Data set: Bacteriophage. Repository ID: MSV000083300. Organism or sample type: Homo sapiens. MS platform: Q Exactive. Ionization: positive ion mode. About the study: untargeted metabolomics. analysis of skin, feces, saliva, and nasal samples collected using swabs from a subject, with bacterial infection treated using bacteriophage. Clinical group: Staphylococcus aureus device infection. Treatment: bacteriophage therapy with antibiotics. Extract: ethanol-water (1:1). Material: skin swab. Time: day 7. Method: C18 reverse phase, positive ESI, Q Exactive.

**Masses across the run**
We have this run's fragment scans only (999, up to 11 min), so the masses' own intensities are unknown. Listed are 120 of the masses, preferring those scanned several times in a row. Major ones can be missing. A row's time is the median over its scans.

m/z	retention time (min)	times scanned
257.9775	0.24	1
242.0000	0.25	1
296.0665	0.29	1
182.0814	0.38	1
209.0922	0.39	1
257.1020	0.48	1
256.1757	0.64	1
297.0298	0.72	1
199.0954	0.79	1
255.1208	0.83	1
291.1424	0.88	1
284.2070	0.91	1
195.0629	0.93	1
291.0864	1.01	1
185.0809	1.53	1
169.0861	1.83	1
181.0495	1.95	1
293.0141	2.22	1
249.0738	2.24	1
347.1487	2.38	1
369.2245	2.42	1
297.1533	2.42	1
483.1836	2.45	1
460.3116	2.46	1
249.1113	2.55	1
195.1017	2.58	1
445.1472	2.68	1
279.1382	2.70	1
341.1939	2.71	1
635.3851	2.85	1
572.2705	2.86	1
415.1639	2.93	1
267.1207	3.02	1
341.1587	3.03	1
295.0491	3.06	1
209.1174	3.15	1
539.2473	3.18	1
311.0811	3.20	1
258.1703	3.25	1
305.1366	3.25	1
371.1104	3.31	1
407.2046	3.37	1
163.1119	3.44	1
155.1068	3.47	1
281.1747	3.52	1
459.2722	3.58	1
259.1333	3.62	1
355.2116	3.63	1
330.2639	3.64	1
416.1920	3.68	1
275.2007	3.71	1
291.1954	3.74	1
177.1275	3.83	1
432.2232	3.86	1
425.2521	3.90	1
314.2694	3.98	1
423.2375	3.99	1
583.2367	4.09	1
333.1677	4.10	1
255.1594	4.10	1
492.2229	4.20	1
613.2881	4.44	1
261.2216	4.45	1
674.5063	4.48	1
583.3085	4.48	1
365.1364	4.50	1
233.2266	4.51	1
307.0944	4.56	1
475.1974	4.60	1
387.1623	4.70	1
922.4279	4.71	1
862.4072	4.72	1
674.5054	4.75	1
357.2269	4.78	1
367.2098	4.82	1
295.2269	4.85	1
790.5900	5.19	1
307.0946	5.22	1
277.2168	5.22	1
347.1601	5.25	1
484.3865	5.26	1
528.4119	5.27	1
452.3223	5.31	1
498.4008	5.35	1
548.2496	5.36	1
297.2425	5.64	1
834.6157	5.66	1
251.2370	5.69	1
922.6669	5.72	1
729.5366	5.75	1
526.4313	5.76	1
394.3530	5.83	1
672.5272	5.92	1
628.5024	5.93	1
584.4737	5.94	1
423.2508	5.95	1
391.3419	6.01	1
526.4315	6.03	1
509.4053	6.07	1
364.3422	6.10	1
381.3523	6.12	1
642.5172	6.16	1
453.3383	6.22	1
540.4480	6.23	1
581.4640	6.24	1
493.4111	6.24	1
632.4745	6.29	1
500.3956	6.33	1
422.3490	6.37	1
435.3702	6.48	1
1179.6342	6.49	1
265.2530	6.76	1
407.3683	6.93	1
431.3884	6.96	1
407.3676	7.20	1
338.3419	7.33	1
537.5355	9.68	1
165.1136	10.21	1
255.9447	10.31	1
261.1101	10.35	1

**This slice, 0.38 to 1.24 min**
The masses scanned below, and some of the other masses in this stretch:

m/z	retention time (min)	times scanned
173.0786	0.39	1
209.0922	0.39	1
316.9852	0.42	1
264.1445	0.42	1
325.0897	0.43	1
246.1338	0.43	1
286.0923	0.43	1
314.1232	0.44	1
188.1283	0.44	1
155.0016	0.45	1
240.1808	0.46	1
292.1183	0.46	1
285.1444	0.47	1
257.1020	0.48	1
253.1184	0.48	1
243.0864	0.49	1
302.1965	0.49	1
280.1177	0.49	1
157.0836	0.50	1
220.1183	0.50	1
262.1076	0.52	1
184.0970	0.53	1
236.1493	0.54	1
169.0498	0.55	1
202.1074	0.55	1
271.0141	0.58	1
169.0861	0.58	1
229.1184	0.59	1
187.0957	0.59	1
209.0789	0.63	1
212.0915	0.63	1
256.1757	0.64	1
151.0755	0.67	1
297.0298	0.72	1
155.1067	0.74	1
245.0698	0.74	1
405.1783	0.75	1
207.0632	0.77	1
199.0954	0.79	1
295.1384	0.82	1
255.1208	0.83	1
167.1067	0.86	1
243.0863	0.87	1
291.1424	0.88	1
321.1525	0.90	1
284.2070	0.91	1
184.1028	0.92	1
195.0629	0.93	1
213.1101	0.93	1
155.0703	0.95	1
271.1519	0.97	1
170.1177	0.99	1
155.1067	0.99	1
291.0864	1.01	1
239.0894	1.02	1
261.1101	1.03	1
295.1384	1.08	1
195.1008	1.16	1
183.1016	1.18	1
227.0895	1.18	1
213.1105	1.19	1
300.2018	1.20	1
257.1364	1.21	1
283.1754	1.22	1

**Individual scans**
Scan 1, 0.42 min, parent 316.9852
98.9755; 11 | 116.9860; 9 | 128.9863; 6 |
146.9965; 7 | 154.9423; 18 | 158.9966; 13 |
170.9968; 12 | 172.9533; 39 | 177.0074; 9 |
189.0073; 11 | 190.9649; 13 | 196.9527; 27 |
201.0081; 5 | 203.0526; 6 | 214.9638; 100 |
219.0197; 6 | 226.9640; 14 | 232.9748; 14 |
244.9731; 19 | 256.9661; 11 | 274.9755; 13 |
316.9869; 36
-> Reads as inorganic or metal-containing ion.

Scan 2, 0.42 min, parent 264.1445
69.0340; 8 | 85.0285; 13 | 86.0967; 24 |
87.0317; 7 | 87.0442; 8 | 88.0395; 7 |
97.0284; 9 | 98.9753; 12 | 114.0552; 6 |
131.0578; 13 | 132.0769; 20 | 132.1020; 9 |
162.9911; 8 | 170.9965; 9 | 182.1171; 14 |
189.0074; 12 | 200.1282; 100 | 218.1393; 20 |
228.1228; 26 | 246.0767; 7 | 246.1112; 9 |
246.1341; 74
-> Losses from the precursor: H2O to 246.1341, 2 H2O to 228.1228, CH2O2 to 218.1393, CH2O2 + H2O to 200.1282. Likely formula C11H21NO6 ([M+H]+, ion C11H22NO6+). Likely class: Carboxylic acids and derivatives. A better scan would help confirm this.
Chance of each structure for C11H21NO6 [M+H]+: 21% CC(C)CC(NCC(=O)C(O)C(O)CO)C(=O)O; 79% none of these

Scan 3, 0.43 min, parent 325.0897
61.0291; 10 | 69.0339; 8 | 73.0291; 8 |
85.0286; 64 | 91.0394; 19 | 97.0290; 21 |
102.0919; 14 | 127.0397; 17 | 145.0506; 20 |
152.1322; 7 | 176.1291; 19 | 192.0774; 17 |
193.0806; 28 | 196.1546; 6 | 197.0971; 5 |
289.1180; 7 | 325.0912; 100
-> Ion formula C13H18NaO8+; adduct and structure open. Another ion of the same compound would help confirm this.

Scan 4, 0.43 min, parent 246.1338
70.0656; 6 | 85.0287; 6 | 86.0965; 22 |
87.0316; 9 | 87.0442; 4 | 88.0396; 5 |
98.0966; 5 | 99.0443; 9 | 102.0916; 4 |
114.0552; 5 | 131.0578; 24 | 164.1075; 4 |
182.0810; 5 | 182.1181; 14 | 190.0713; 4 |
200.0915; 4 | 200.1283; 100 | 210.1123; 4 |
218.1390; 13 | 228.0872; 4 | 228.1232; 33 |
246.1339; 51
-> Appears at about the same time as scan 2, and the two masses fit one molecule, C11H21NO6, as [M+H]+ there and [M+H-H2O]+ here. That would make the ion C11H20NO5+.

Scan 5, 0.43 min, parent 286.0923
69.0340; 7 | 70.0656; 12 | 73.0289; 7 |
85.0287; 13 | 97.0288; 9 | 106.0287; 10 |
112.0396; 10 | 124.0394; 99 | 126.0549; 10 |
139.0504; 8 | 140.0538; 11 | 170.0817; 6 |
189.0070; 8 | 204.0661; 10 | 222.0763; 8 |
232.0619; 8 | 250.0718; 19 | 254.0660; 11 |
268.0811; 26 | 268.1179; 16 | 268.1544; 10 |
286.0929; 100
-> Likely formula C12H15NO7 ([M+H]+, ion C12H16NO7+).
Chance of each structure for C12H15NO7 [M+H]+: 22% O=CC(O)C(O)C(O)C(O)COC(=O)c1ccncc1; 78% none of these

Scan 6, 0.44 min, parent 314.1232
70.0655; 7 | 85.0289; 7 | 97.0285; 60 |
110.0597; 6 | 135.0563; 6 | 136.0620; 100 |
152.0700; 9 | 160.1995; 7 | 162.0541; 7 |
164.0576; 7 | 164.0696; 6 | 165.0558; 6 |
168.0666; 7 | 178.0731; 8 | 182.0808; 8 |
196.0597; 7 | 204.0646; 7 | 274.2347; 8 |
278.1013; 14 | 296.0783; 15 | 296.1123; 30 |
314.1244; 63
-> Losses from the precursor: H2O to 296.1123, 2 H2O to 278.1013. Tentative composition C14H20NO7+. This spectrum alone may not be enough to confirm it.

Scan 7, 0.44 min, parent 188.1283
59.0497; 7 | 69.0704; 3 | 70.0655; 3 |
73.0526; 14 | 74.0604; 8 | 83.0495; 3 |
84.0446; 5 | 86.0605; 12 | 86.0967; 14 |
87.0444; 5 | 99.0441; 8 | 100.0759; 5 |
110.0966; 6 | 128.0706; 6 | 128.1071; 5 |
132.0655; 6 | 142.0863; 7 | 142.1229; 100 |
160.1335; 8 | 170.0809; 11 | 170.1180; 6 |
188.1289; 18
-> Ion formula C9H18NO3+; adduct and structure open. Likely class: Carboxylic acids and derivatives.
Chance of each structure for C9H19NO4 [M+H-H2O]+: 15% CC(C)CC(NC(C)C(O)O)C(=O)O; 3% CCC(C)C(NC(C)C(O)O)C(=O)O; 82% none of these

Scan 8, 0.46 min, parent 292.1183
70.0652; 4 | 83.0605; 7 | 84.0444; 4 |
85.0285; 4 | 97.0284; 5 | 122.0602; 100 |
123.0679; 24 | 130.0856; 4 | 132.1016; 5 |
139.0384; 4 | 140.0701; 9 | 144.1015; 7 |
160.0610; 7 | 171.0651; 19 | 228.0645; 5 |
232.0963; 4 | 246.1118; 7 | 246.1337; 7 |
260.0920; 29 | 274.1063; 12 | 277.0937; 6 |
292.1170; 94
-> Ion formula C15H18NO5+; adduct and structure open.

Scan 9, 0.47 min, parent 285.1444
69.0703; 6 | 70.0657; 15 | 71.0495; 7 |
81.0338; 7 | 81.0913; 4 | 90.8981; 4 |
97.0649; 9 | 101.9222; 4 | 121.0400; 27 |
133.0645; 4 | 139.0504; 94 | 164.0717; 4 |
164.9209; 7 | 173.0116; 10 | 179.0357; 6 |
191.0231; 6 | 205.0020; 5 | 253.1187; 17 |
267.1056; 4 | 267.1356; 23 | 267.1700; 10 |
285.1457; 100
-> Losses from the precursor: CH4O to 253.1187. [M+H]+ of C13H20N2O5, probably Palythene, CC=CNC1=C(OC)C(=NCC(=O)O)CC(O)(CO)C1. Likely class: Carboxylic acids and derivatives. A better scan would help confirm this.
Chance of each structure for C13H20N2O5 [M+H]+: 85% Palythene, CC=CNC1=C(OC)C(=NCC(=O)O)CC(O)(CO)C1; 15% none of these

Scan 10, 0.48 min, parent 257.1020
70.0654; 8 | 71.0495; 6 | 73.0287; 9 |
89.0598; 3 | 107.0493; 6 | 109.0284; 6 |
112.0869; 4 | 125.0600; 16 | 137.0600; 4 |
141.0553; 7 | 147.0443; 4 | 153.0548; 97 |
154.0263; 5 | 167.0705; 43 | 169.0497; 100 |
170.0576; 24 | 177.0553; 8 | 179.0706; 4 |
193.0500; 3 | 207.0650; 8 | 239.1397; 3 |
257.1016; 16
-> Likely formula C12H16O6 ([M+H]+, ion C12H17O6+).

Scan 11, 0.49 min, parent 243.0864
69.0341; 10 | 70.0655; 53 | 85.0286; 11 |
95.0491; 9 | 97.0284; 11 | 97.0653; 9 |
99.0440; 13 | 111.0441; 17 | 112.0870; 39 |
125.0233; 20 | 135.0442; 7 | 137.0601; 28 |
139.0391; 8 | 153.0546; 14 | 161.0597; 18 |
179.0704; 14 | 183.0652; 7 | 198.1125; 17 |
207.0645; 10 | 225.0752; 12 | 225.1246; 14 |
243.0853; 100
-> Losses from the precursor: H2O to 225.0752, CH2O2 + H2O to 179.0704, C5H8O4 to 111.0441, C6H10O4 to 97.0284. By mass alone: 137.0601 C8H9O2+, 125.0233 C6H5O3+, 112.0870 C5H10N3+, 111.0441 C6H7O2+, 70.0655 C4H8N+.

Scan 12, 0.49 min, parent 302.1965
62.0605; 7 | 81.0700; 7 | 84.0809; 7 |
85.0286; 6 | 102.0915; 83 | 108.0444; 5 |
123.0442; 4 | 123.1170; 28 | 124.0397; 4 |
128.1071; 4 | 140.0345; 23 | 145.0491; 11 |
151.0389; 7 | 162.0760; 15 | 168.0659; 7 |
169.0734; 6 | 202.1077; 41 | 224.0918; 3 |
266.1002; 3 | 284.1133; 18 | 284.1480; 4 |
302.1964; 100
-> Likely formula C15H27NO5 ([M+H]+, ion C15H28NO5+).

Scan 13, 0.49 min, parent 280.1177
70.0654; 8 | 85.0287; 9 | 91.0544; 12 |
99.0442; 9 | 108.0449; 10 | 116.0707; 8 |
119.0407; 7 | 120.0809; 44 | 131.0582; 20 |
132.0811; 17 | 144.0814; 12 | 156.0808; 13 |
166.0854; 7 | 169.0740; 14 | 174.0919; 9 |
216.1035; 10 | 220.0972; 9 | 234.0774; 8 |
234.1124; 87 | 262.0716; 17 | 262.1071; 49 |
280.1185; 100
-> Ion formula C14H18NO5+; adduct and structure open. Likely class: Carboxylic acids and derivatives.

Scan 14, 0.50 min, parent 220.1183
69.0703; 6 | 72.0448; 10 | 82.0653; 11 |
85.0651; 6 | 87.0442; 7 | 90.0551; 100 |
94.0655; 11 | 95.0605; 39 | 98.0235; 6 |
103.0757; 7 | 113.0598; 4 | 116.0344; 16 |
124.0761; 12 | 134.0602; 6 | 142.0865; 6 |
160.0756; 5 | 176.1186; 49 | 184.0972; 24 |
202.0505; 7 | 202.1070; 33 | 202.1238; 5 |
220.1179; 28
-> pantothenic acid, CC(C)(CO)C(O)C(=O)NCCC(=O)O; C9H17NO5, [M+H]+. No standard was run.
Chance of each structure for C9H17NO5 [M+H]+: 90% pantothenic acid, CC(C)(CO)C(O)C(=O)NCCC(=O)O; 10% none of these

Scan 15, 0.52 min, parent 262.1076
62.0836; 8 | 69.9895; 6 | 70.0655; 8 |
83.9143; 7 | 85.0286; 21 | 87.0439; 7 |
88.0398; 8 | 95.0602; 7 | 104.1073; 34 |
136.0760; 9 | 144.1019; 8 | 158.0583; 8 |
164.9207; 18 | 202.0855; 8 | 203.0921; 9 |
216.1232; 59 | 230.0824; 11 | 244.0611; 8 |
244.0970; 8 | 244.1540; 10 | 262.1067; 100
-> Losses from the precursor: H2O to 244.0970, CH4O to 230.0824, C2H4O2 to 202.0855. Tentative composition C14H16NO4+. A better scan would help confirm this.

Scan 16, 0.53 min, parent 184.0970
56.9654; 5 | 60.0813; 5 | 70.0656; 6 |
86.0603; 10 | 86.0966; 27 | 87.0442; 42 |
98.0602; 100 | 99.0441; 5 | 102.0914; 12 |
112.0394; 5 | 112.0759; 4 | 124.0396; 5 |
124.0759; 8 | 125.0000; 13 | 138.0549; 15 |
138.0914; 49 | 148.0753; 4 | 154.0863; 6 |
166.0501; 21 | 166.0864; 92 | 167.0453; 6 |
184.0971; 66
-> Ion formula C9H14NO3+; adduct and structure open. Possibly formed in the source.

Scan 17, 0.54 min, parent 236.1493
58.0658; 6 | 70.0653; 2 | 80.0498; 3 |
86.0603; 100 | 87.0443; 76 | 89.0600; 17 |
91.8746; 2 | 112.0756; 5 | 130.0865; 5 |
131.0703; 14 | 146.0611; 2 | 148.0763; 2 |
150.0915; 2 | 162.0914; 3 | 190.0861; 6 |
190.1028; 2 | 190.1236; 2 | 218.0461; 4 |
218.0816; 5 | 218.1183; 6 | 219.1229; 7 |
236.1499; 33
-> Ion formula C10H22NO5+; adduct and structure open.

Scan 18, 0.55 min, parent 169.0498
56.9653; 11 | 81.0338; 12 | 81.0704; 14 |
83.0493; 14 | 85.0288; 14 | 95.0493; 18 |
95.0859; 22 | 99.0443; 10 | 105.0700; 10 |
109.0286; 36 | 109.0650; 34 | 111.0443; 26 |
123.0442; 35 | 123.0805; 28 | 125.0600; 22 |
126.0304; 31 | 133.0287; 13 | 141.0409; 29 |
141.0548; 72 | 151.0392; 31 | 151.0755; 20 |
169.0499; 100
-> Level 4: C8H9O4+.

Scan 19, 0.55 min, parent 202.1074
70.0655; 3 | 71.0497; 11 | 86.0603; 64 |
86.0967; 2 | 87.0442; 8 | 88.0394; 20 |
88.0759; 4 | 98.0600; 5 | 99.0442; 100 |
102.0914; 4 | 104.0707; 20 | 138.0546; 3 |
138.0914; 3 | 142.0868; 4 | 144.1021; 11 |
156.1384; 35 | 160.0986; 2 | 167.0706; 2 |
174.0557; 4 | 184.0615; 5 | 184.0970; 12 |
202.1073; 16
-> Losses from the precursor: H2O to 184.0970. [M+H]+ of C9H15NO4, probably 4-(4-oxopentanoylamino)butanoic acid, CC(=O)CCC(=O)NCCCC(=O)O. Likely class: Carboxylic acids and derivatives.
Chance of each structure for C9H15NO4 [M+H]+: 77% 4-(4-oxopentanoylamino)butanoic acid, CC(=O)CCC(=O)NCCCC(=O)O; 23% none of these

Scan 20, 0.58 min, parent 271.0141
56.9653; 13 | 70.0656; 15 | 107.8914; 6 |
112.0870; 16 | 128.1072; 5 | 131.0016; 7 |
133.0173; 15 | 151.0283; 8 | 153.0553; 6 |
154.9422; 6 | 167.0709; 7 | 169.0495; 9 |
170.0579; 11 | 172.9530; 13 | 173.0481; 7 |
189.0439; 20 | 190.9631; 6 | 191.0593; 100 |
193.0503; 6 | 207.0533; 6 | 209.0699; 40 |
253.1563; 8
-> By mass alone: 70.0656 C4H8N+.

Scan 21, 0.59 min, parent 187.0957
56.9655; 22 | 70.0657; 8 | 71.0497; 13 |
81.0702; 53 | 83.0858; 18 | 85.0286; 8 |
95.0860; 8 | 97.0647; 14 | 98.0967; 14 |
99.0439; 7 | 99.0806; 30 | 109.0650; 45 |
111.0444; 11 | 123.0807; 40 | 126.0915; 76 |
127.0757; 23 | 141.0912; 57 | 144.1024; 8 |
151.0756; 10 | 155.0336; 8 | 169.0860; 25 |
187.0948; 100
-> Losses from the precursor: H2O to 169.0860, CH2O2 to 141.0912, C2H4O2 to 127.0757, CH2O2 + H2O to 123.0807. By mass alone: 141.0912 C8H13O2+, 126.0915 C7H12NO+, 123.0807 C8H11O+, 109.0650 C7H9O+, 81.0702 C6H9+.

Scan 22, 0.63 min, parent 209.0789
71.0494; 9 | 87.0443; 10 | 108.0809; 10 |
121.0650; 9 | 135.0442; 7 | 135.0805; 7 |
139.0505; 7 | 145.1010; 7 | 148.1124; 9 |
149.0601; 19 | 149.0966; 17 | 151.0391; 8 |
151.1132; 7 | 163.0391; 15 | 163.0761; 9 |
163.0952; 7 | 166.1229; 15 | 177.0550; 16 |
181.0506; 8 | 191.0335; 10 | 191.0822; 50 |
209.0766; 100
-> By mass alone: 139.0505 C6H7N2O2+, 135.0805 C9H11O+, 87.0443 C4H7O2+, 71.0494 C4H7O+.

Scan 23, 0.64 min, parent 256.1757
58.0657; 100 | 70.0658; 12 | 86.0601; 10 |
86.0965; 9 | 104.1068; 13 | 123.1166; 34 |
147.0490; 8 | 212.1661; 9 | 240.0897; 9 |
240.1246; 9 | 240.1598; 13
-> Tentative composition C10H26NO6+. Another ion of the same compound would help confirm this.

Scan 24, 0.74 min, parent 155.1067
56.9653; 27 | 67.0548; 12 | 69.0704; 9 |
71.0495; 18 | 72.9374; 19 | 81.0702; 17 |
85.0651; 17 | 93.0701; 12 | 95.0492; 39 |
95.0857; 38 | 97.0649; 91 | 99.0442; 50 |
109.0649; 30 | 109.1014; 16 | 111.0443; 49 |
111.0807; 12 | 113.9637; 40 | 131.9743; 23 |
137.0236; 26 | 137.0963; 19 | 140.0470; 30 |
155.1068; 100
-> Losses from the precursor: H2O to 137.0963, C2H6O to 109.0649, C4H8 to 99.0442, C2H4O2 to 95.0857. Likely formula C9H14O2 ([M+H]+, ion C9H15O2+).

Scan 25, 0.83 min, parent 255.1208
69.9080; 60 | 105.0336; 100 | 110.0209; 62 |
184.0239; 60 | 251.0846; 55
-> Tentative composition C11H20NaO5+. A better scan would help confirm this. Much of the strong signal is not assigned to this ion.

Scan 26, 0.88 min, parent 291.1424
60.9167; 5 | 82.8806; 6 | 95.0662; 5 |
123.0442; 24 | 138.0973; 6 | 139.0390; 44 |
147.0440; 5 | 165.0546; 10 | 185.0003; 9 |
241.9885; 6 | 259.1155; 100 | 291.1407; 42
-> Losses from the precursor: CH4O to 259.1155. By mass alone: 123.0442 C7H7O2+.

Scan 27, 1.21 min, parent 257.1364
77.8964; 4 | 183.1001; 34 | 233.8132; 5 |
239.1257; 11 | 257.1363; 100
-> Losses from the precursor: H2O to 239.1257. Tentative composition C11H22NaO5+.
Chance of each structure for C11H22O5 [M+Na]+: 26% Xylarioic acid B, CCC(C)C(O)C(C)(O)C(O)C(C)C(=O)O; 8% Methyl 3,7,9-trihydroxydecanoate, COC(=O)CC(O)CCCC(O)CC(C)O; 66% none of these

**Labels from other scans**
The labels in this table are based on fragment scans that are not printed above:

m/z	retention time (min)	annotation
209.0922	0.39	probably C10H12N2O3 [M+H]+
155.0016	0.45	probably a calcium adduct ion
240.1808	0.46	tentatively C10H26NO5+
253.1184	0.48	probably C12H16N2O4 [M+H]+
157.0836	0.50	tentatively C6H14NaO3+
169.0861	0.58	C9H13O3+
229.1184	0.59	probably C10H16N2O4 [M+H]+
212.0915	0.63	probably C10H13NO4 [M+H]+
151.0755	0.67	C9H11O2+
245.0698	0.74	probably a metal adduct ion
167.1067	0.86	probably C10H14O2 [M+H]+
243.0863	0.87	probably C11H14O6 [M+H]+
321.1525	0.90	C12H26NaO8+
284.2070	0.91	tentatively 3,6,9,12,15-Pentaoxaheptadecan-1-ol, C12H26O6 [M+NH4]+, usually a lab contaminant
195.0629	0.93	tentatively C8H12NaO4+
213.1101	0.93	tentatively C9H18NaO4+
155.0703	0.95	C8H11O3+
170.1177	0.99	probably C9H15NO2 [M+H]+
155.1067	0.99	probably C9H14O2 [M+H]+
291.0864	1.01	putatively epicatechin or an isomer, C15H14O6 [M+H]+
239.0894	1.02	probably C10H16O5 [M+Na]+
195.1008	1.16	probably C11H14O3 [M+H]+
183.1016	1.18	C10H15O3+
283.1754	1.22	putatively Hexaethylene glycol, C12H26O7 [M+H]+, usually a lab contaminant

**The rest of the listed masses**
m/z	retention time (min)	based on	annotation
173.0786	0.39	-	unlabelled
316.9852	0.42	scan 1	probably an inorganic or metal-containing ion
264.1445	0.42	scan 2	probably C11H21NO6 [M+H]+
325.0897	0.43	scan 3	probably C13H18NaO8+
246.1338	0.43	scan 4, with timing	probably [M+H-H2O]+ of the molecule that gives 264.1445 (C11H21NO6)
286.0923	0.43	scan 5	probably C12H15NO7 [M+H]+
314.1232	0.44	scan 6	tentatively C14H20NO7+
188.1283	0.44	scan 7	C9H18NO3+
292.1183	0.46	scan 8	C15H18NO5+
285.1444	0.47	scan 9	likely Palythene, C13H20N2O5 [M+H]+
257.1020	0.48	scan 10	probably C12H16O6 [M+H]+
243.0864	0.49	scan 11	unlabelled
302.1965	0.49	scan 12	probably C15H27NO5 [M+H]+
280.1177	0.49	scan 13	C14H18NO5+
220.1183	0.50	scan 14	pantothenic acid, C9H17NO5 [M+H]+
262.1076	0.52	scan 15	tentatively C14H16NO4+
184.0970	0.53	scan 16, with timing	probably [M+H-H2O]+ of the molecule that gives 202.1074 (likely 4-(4-oxopentanoylamino)butanoic acid)
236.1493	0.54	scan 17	C10H22NO5+
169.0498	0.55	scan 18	C8H9O4+
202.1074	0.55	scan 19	likely 4-(4-oxopentanoylamino)butanoic acid, C9H15NO4 [M+H]+
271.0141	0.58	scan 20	unlabelled
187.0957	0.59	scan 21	unlabelled
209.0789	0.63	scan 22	unlabelled
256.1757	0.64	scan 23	tentatively C10H26NO6+
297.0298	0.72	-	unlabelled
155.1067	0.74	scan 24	probably C9H14O2 [M+H]+
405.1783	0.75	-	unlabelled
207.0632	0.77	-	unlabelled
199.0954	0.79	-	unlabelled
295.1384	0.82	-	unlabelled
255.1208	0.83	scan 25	tentatively C11H20NaO5+ (the spectrum may be mixed)
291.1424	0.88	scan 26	unlabelled
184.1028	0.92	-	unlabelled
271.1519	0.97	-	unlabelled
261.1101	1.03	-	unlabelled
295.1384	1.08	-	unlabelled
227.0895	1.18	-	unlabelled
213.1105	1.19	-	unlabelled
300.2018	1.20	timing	probably [M+NH4]+ of the molecule that gives 283.1754 (putatively Hexaethylene glycol), usually a lab contaminant
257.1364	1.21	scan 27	tentatively C11H22NaO5+

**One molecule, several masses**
- At 0.42 min, 2 masses probably come from one molecule, C11H21NO6: 264.1445 [M+H]+ and 246.1338 [M+H-H2O]+.
- At 0.55 min, 2 masses probably come from one molecule, likely 4-(4-oxopentanoylamino)butanoic acid (C9H15NO4): 202.1074 [M+H]+ and 184.0970 [M+H-H2O]+.
- At 1.22 min, 2 masses probably come from one molecule, putatively Hexaethylene glycol (C12H26O7), usually a lab contaminant: 283.1754 [M+H]+ and 300.2018 [M+NH4]+.